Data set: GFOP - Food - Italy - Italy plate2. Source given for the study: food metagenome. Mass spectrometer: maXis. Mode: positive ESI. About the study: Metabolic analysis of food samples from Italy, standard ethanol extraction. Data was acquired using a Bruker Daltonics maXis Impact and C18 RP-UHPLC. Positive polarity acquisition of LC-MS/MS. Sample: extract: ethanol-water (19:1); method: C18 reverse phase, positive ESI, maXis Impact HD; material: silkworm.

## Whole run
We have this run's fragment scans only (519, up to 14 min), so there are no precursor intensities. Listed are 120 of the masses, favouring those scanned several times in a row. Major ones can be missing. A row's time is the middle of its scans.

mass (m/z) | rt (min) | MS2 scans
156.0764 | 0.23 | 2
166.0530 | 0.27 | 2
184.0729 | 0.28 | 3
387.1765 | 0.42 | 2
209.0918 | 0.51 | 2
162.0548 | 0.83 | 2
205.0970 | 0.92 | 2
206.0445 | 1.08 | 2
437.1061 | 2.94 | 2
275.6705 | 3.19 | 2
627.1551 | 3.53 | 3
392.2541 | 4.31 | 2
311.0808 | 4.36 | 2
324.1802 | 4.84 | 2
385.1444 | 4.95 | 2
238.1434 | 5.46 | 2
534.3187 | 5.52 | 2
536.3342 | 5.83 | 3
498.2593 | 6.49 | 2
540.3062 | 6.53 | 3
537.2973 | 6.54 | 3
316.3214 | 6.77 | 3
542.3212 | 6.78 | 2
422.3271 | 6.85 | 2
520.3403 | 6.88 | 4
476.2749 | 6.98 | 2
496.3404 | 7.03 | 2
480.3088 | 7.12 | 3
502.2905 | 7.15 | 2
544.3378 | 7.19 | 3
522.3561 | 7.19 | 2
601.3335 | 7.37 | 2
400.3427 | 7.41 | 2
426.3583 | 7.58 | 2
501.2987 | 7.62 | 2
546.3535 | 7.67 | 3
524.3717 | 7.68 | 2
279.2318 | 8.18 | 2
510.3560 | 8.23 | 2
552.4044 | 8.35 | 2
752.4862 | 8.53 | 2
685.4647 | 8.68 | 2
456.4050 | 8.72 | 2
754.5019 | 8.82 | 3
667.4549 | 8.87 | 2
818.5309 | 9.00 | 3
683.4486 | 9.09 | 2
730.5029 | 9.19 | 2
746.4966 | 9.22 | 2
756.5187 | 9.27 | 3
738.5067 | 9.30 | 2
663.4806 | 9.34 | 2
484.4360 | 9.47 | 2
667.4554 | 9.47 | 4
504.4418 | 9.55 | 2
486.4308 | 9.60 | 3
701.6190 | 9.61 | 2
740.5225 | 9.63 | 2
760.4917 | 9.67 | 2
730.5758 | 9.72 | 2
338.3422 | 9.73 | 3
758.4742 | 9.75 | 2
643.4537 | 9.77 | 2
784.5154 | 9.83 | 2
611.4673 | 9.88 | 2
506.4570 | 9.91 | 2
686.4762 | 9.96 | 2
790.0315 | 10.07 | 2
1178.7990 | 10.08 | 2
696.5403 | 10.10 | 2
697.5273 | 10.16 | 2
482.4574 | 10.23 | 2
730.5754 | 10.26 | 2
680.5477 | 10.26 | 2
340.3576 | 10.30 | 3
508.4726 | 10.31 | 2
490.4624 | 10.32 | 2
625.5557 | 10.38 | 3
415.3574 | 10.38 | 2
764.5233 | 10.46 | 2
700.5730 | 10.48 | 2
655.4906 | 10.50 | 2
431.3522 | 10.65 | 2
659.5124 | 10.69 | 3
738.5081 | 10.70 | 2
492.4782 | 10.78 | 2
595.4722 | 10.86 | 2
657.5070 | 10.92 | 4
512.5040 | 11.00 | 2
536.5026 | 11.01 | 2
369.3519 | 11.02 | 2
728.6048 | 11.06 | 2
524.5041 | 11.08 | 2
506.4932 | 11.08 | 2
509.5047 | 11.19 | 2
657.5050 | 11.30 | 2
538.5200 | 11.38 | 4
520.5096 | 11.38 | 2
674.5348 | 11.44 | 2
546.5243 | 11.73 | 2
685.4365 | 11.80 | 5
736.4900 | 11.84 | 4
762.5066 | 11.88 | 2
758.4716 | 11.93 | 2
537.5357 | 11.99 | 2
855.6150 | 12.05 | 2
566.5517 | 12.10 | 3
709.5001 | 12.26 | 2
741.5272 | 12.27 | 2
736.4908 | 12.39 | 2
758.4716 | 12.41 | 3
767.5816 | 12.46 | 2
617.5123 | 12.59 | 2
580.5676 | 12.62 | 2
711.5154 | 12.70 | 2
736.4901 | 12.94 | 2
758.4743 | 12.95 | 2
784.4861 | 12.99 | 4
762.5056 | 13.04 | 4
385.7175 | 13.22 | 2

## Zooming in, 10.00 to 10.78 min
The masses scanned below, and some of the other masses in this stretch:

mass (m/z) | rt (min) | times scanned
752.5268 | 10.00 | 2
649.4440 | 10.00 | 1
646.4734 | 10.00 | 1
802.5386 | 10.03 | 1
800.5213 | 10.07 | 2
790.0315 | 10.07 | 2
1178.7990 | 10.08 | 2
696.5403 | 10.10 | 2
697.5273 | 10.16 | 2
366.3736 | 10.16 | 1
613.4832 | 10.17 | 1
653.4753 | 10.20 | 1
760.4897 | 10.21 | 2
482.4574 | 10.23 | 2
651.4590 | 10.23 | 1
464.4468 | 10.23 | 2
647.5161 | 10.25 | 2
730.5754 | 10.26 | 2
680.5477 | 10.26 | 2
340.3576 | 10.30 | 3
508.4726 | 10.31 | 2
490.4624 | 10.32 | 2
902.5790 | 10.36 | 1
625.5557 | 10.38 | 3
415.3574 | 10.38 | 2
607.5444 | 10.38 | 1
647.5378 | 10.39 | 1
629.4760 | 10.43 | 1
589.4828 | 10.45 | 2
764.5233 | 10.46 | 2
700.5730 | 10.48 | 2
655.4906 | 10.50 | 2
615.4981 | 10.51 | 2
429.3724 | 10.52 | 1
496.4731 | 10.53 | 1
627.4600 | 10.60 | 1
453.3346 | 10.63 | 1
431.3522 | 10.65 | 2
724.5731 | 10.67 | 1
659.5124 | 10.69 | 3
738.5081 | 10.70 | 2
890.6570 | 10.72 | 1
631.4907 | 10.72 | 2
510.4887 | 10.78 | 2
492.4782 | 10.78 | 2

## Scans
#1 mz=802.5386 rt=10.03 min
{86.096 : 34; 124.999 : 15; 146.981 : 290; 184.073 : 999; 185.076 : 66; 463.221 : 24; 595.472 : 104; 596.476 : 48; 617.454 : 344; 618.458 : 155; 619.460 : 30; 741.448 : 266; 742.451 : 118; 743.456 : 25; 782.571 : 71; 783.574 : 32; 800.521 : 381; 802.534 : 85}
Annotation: Likely formula C46H76NO8P ([M+H]+, ion C46H77NO8P+). Confidence 0.94.
Fragment ions:
- 802.534 C46H77NO8P+ (precursor)
- 184.073 C5H15NO4P+

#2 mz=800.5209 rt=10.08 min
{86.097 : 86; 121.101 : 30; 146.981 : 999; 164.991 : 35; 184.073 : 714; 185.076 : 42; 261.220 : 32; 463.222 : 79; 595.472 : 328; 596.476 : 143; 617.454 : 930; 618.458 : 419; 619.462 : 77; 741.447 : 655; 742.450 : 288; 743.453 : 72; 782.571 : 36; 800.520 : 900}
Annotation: Ion formula C44H76NNaO8P+; adduct and structure open. Confidence 0.97. Likely class: Glycerophospholipids.
Fragment ions:
- 800.520 C44H76NNaO8P+ (precursor)
- 741.447 C41H67NaO8P+
- 146.981 C2H5NaO4P+
- 86.097 C5H12N+

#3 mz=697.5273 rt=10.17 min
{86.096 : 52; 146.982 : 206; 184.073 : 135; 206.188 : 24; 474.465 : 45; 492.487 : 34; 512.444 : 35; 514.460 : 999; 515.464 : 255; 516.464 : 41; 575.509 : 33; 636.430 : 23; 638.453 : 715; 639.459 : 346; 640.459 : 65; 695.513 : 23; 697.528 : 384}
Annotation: Lipid SM 32:1;O2 (C37H75N2O6P, [M+Na]+); chains and positions are not fixed. Confidence 0.95.
Fragment ions:
- 697.528 C37H75N2NaO6P+ (precursor)
- 638.453 C34H66NNaO6P+
- 146.982 C2H5NaO4P+
- 86.096 C5H12N+

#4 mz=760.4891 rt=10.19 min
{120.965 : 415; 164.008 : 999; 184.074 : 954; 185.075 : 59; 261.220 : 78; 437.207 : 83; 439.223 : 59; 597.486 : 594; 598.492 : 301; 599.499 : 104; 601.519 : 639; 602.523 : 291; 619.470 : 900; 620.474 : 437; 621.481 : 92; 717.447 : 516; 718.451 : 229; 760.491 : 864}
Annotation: Ion formula C41H72NNaO8P+; adduct and structure open. Confidence 0.98. Likely class: Glycerophospholipids.
Fragment ions:
- 760.491 C41H72NNaO8P+ (precursor)
- 717.447 C39H67NaO8P+
- 599.499 C37H68NaO4+
- 261.220 C18H29O+
- 164.008 C2H8NNaO4P+

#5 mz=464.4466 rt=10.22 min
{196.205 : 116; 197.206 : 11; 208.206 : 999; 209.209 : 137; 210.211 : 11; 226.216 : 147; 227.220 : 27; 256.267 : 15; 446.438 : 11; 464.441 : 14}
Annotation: Probably Cer 30:1;O2, C30H59NO3, as [M+H-H2O]+. Confidence 0.77.
Fragment ions:
- 464.441 C30H58NO2+ (precursor)
- 226.216 C14H28NO+
- 208.206 C14H26N+

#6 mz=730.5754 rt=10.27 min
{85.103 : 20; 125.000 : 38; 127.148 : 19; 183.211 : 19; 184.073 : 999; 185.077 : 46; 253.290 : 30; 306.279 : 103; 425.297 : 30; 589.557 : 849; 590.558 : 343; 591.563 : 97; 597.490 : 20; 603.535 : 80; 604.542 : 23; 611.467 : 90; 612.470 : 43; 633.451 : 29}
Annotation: Ion formula C41H81NO7P+; adduct and structure open. Confidence 0.99. Likely class: Glycerophospholipids.
Fragment ions:
- 603.535 C39H71O4+
- 589.557 C39H73O3+
- 306.279 C20H36NO+
- 184.073 C5H15NO4P+

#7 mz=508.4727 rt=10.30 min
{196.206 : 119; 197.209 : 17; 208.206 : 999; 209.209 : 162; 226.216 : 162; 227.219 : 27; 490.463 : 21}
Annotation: Tentatively the lipid Cer 32:2;O2 (C32H61NO3, [M+H]+). Confidence 0.59.
Fragment ions:
- 226.216 C14H28NO+
- 208.206 C14H26N+
- 196.206 C13H26N+

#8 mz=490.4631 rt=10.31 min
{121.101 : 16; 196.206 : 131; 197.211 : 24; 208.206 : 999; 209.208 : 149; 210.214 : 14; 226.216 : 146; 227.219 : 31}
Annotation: Elutes with scan 7, and the two masses fit one molecule, C32H61NO3, as [M+H]+ there and [M+H-H2O]+ here. Tentatively the lipid Cer 32:2;O2 (C32H61NO3, [M+H-H2O]+). Confidence 0.65.
Fragment ions:
- 226.216 C14H28NO+
- 208.206 C14H26N+
- 196.206 C13H26N+

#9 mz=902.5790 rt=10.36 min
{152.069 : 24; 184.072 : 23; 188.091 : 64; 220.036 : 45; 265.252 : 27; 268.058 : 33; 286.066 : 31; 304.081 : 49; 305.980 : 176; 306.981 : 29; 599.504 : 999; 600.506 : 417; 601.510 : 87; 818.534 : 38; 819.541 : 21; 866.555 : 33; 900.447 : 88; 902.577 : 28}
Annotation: Likely formula C47H84NO13P ([M+H]+, ion C47H85NO13P+). Confidence 0.96. Likely class: Glycerophospholipids.
Structure candidates for C47H84NO13P [M+H]+, most likely first:
- CCCCCC=CCC=CCCCCCCCC(=O)OCC(COP(=O)(O)OCCNCC1(O)OCC(O)C(O)C1O)OC(=O)CCCCCCCC=CCC=CCCCCC (in silico), p=22%
- none of these, p=78%
Fragment ions:
- 902.577 C47H85NO13P+ (precursor)
- 599.504 C39H67O4+
- 304.081 C15H14NO6+
- 220.036 C7H11NO5P+
- 188.091 C8H14NO4+

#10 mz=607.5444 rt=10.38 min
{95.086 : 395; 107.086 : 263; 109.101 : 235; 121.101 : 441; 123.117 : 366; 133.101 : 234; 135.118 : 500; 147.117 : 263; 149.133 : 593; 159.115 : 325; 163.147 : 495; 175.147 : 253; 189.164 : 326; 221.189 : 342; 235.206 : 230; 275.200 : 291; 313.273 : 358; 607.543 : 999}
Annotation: Best ion formula, uncertain: C37H71N2O4+. Another ion of the same compound would help confirm this. Confidence 0.66.
Fragment ions:
- 607.543 C37H71N2O4+ (precursor)
- 313.273 C19H37O3+
- 275.200 C18H27O2+
- 235.206 C16H27O+
- 189.164 C14H21+
- 175.147 C13H19+
- 163.147 C12H19+
- 149.133 C11H17+
- 147.117 C11H15+
- 135.118 C10H15+
- 133.101 C10H13+
- 123.117 C9H15+
- 121.101 C9H13+
- 109.101 C8H13+
- 107.086 C8H11+
- 95.086 C7H11+

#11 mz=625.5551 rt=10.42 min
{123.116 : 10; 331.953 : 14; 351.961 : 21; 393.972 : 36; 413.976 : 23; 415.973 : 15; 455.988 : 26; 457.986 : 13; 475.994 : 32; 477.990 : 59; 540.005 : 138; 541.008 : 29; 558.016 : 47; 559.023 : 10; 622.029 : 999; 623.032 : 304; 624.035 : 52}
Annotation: Ion formula C37H73N2O5+; adduct and structure open. Some main peaks are unassigned, so the spectrum may be mixed.

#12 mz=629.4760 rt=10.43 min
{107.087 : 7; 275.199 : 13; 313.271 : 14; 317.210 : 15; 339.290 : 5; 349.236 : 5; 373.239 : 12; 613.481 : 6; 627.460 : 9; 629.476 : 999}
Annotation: Best ion formula, uncertain: C37H66NaO6+.

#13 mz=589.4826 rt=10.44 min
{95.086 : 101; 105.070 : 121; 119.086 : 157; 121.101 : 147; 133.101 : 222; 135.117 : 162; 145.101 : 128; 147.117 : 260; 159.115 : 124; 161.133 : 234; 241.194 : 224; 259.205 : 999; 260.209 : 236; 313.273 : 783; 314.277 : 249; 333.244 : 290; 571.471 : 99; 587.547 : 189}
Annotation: Likely formula C37H64O5 ([M+H]+, ion C37H65O5+). Confidence 0.89.
Fragment ions:
- 571.471 C37H63O4+
- 333.244 C21H33O3+
- 313.273 C19H37O3+
- 259.205 C18H27O+
- 241.194 C18H25+
- 161.133 C12H17+
- 147.117 C11H15+
- 145.101 C11H13+
- 135.117 C10H15+
- 133.101 C10H13+
- 121.101 C9H13+
- 119.086 C9H11+
- 105.070 C8H9+
- 95.086 C7H11+

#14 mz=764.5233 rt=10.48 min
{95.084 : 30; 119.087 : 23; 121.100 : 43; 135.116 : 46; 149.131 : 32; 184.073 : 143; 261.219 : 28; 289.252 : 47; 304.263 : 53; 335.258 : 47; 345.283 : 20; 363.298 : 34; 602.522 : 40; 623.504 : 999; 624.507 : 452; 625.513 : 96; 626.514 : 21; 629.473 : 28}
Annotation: Ion formula C43H75NO8P+; adduct and structure open. Confidence 0.99.
Fragment ions:
- 623.504 C41H67O4+
- 335.258 C21H35O3+
- 304.263 C20H34NO+
- 289.252 C20H33O+
- 184.073 C5H15NO4P+
- 135.116 C10H15+
- 121.100 C9H13+

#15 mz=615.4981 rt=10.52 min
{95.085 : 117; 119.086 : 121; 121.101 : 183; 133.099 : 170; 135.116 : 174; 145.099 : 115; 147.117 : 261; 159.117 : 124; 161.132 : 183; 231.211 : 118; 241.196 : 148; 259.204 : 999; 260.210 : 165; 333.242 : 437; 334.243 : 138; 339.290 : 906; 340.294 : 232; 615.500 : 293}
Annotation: Likely formula C39H66O5 ([M+H]+, ion C39H67O5+). Confidence 0.93. Likely class: Glycerolipids.
Fragment ions:
- 615.500 C39H67O5+ (precursor)
- 339.290 C21H39O3+
- 333.242 C21H33O3+
- 259.204 C18H27O+
- 241.196 C18H25+
- 231.211 C17H27+
- 161.132 C12H17+
- 159.117 C12H15+
- 147.117 C11H15+
- 121.101 C9H13+
- 119.086 C9H11+
- 95.085 C7H11+

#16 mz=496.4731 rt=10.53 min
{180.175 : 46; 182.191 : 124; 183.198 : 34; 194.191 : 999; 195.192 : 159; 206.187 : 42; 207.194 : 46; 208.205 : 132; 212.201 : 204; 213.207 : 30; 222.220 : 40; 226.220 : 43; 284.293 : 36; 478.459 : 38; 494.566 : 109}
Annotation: Tentatively the lipid Cer 31:1;O2 (C31H61NO3, [M+H]+). Confidence 0.70.
Fragment ions:
- 212.201 C13H26NO+
- 208.205 C14H26N+
- 194.191 C13H24N+
- 182.191 C12H24N+
- 180.175 C12H22N+

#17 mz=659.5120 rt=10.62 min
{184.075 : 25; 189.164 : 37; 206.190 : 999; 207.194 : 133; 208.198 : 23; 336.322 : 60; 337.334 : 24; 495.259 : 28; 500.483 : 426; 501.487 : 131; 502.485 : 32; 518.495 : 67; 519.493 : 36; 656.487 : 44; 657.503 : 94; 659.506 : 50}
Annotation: Lipid PE-Cer 34:2;O2 (C36H71N2O6P, [M+H]+); chains and positions are not fixed. Confidence 0.94.
Fragment ions:
- 518.495 C34H64NO2+
- 500.483 C34H62NO+
- 206.190 C14H24N+

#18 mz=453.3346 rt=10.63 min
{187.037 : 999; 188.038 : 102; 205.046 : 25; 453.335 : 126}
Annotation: Best ion formula, uncertain: C28H46NaO3+. Confidence 0.58.
Structure candidates for C28H46O3 [M+Na]+, most likely first:
- Cc1c(O)cc2c(c1C=O)OC(C)(CCCC(C)CCCC(C)CCCC(C)C)CC2, p=11%
- Cc1cc(O)c(C=O)c2c1OC(C)(CCCC(C)CCCC(C)CCCC(C)C)CC2, p=10%
- CC(=O)c1c(O)ccc2c1OC(C)(CCCC(C)CCCC(C)CCCC(C)C)CC2, p=6%
- CC(=O)c1cc2c(cc1O)OC(C)(CCCC(C)CCCC(C)CCCC(C)C)CC2, p=4%
- none of these, p=69%
Fragment ions:
- 453.335 C28H46NaO3+ (precursor)
- 187.037 C9H8NaO3+

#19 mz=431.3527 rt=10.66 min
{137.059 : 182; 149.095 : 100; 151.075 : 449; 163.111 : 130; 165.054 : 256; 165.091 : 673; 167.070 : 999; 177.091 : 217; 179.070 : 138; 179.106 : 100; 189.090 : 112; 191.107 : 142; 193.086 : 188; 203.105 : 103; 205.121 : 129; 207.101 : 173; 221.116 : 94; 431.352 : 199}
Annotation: Best ion formula, uncertain: C28H47O3+. Confidence 0.72.
Fragment ions:
- 431.352 C28H47O3+ (precursor)
- 221.116 C13H17O3+
- 207.101 C12H15O3+
- 205.121 C13H17O2+
- 193.086 C11H13O3+
- 191.107 C12H15O2+
- 179.106 C11H15O2+
- 179.070 C10H11O3+
- 177.091 C11H13O2+
- 167.070 C9H11O3+
- 165.091 C10H13O2+
- 165.054 C9H9O3+
- 163.111 C11H15O+
- 151.075 C9H11O2+
- 149.095 C10H13O+
- 137.059 C8H9O2+

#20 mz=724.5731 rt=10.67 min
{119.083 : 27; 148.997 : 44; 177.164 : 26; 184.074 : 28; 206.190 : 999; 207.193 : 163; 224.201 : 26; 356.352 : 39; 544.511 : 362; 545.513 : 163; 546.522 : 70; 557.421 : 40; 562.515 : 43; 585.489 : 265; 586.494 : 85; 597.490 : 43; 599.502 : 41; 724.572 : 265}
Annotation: Lipid HexCer 36:3;O2 (C42H77NO8, [M+H]+); chains and positions are not fixed. Confidence 0.90.
Fragment ions:
- 724.572 C42H78NO8+ (precursor)
- 599.502 C39H67O4+
- 597.490 C39H65O4+
- 546.522 C36H68NO2+
- 544.511 C36H66NO2+
- 206.190 C14H24N+

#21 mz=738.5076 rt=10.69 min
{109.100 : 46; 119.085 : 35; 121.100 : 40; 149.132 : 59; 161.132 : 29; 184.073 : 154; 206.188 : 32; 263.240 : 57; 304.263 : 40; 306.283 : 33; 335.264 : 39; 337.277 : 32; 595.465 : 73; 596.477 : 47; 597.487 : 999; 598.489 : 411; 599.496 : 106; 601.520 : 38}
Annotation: Ion formula C41H73NO8P+; adduct and structure open. Confidence 1.00.
Fragment ions:
- 597.487 C39H65O4+
- 304.263 C20H34NO+
- 184.073 C5H15NO4P+
- 149.132 C11H17+
- 121.100 C9H13+

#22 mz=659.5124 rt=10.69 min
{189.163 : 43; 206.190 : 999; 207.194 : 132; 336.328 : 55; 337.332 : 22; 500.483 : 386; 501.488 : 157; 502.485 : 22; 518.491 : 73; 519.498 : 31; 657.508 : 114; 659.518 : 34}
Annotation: Lipid PE-Cer 34:2;O2 (C36H71N2O6P, [M+H]+); chains and positions are not fixed. Confidence 0.95.
Fragment ions:
- 659.518 C36H72N2O6P+ (precursor)
- 518.491 C34H64NO2+
- 500.483 C34H62NO+
- 206.190 C14H24N+
- 189.163 C14H21+

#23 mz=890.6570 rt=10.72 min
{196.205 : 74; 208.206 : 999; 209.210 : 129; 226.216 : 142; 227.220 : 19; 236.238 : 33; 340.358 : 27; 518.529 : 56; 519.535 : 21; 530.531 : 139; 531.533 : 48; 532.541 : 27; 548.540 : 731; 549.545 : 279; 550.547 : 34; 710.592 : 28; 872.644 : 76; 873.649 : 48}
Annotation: Probably Hex2Cer 36:1;O2, C48H91NO13, as [M+H]+. Confidence 0.78.
Fragment ions:
- 872.644 C48H90NO12+
- 548.540 C36H70NO2+
- 530.531 C36H68NO+
- 518.529 C35H68NO+
- 226.216 C14H28NO+
- 208.206 C14H26N+
- 196.205 C13H26N+

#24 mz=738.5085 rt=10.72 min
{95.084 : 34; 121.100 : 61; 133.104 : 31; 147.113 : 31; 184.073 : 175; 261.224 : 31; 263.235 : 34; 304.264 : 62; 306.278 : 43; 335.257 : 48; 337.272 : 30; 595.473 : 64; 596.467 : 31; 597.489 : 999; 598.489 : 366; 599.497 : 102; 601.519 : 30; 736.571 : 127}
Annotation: Ion formula C41H73NO8P+; adduct and structure open. Confidence 1.00.
Fragment ions:
- 597.489 C39H65O4+
- 595.473 C39H63O4+
- 335.257 C21H35O3+
- 306.278 C20H36NO+
- 304.264 C20H34NO+
- 184.073 C5H15NO4P+
- 121.100 C9H13+

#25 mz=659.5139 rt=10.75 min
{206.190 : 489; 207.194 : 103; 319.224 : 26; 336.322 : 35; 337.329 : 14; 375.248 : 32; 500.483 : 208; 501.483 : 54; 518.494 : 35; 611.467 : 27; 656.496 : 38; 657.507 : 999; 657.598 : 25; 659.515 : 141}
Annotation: Ion formula C36H72N2O6P+; adduct and structure open.

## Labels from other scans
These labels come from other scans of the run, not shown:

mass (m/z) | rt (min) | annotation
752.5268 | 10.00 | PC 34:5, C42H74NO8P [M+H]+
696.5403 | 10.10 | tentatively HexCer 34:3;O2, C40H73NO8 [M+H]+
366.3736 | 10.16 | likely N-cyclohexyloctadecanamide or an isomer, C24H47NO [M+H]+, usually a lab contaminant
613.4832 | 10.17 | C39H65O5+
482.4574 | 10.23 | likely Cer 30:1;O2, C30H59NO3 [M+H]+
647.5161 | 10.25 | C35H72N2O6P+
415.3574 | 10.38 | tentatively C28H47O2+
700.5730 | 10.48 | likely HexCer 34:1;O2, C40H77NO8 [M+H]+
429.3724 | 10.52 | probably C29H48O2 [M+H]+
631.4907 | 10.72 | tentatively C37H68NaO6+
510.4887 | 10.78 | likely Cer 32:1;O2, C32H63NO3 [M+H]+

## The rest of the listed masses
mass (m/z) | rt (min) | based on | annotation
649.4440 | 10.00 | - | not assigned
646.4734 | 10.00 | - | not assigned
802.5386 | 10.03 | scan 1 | probably C46H76NO8P [M+H]+
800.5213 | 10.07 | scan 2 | C44H76NNaO8P+
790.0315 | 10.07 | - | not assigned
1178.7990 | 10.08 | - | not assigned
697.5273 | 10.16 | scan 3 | SM 32:1;O2, C37H75N2O6P [M+Na]+
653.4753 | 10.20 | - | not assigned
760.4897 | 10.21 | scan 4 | C41H72NNaO8P+
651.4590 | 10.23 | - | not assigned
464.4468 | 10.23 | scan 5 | likely Cer 30:1;O2, C30H59NO3 [M+H-H2O]+
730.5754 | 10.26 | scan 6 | C41H81NO7P+
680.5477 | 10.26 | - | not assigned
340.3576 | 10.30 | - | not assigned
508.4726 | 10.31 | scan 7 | tentatively Cer 32:2;O2, C32H61NO3 [M+H]+
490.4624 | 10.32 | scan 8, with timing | probably [M+H-H2O]+ of the molecule that gives 508.4726 (tentatively Cer 32:2;O2)
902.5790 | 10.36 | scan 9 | probably C47H84NO13P [M+H]+
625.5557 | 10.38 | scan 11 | probably C37H73N2O5+ (the spectrum may be mixed)
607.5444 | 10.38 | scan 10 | tentatively C37H71N2O4+
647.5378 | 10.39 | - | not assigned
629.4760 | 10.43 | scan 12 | tentatively C37H66NaO6+
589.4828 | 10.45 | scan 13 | probably C37H64O5 [M+H]+
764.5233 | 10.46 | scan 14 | C43H75NO8P+
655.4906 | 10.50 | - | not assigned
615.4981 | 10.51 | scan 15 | probably C39H66O5 [M+H]+
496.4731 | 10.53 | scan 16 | tentatively Cer 31:1;O2, C31H61NO3 [M+H]+
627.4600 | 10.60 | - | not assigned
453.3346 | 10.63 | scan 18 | tentatively C28H46NaO3+
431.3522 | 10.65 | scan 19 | tentatively C28H47O3+
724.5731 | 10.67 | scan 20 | HexCer 36:3;O2, C42H77NO8 [M+H]+
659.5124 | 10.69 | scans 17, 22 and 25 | PE-Cer 34:2;O2, C36H71N2O6P [M+H]+
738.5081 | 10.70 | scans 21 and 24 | C41H73NO8P+
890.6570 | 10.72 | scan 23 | likely Hex2Cer 36:1;O2, C48H91NO13 [M+H]+
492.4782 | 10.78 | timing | probably [M+H-H2O]+ of the molecule that gives 510.4887 (likely Cer 32:1;O2)

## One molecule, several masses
- At 10.31 min, 2 masses probably come from one molecule, tentatively Cer 32:2;O2 (C32H61NO3): 508.4726 [M+H]+ and 490.4624 [M+H-H2O]+.
- At 10.78 min, 2 masses probably come from one molecule, likely Cer 32:1;O2 (C32H63NO3): 510.4887 [M+H]+ and 492.4782 [M+H-H2O]+.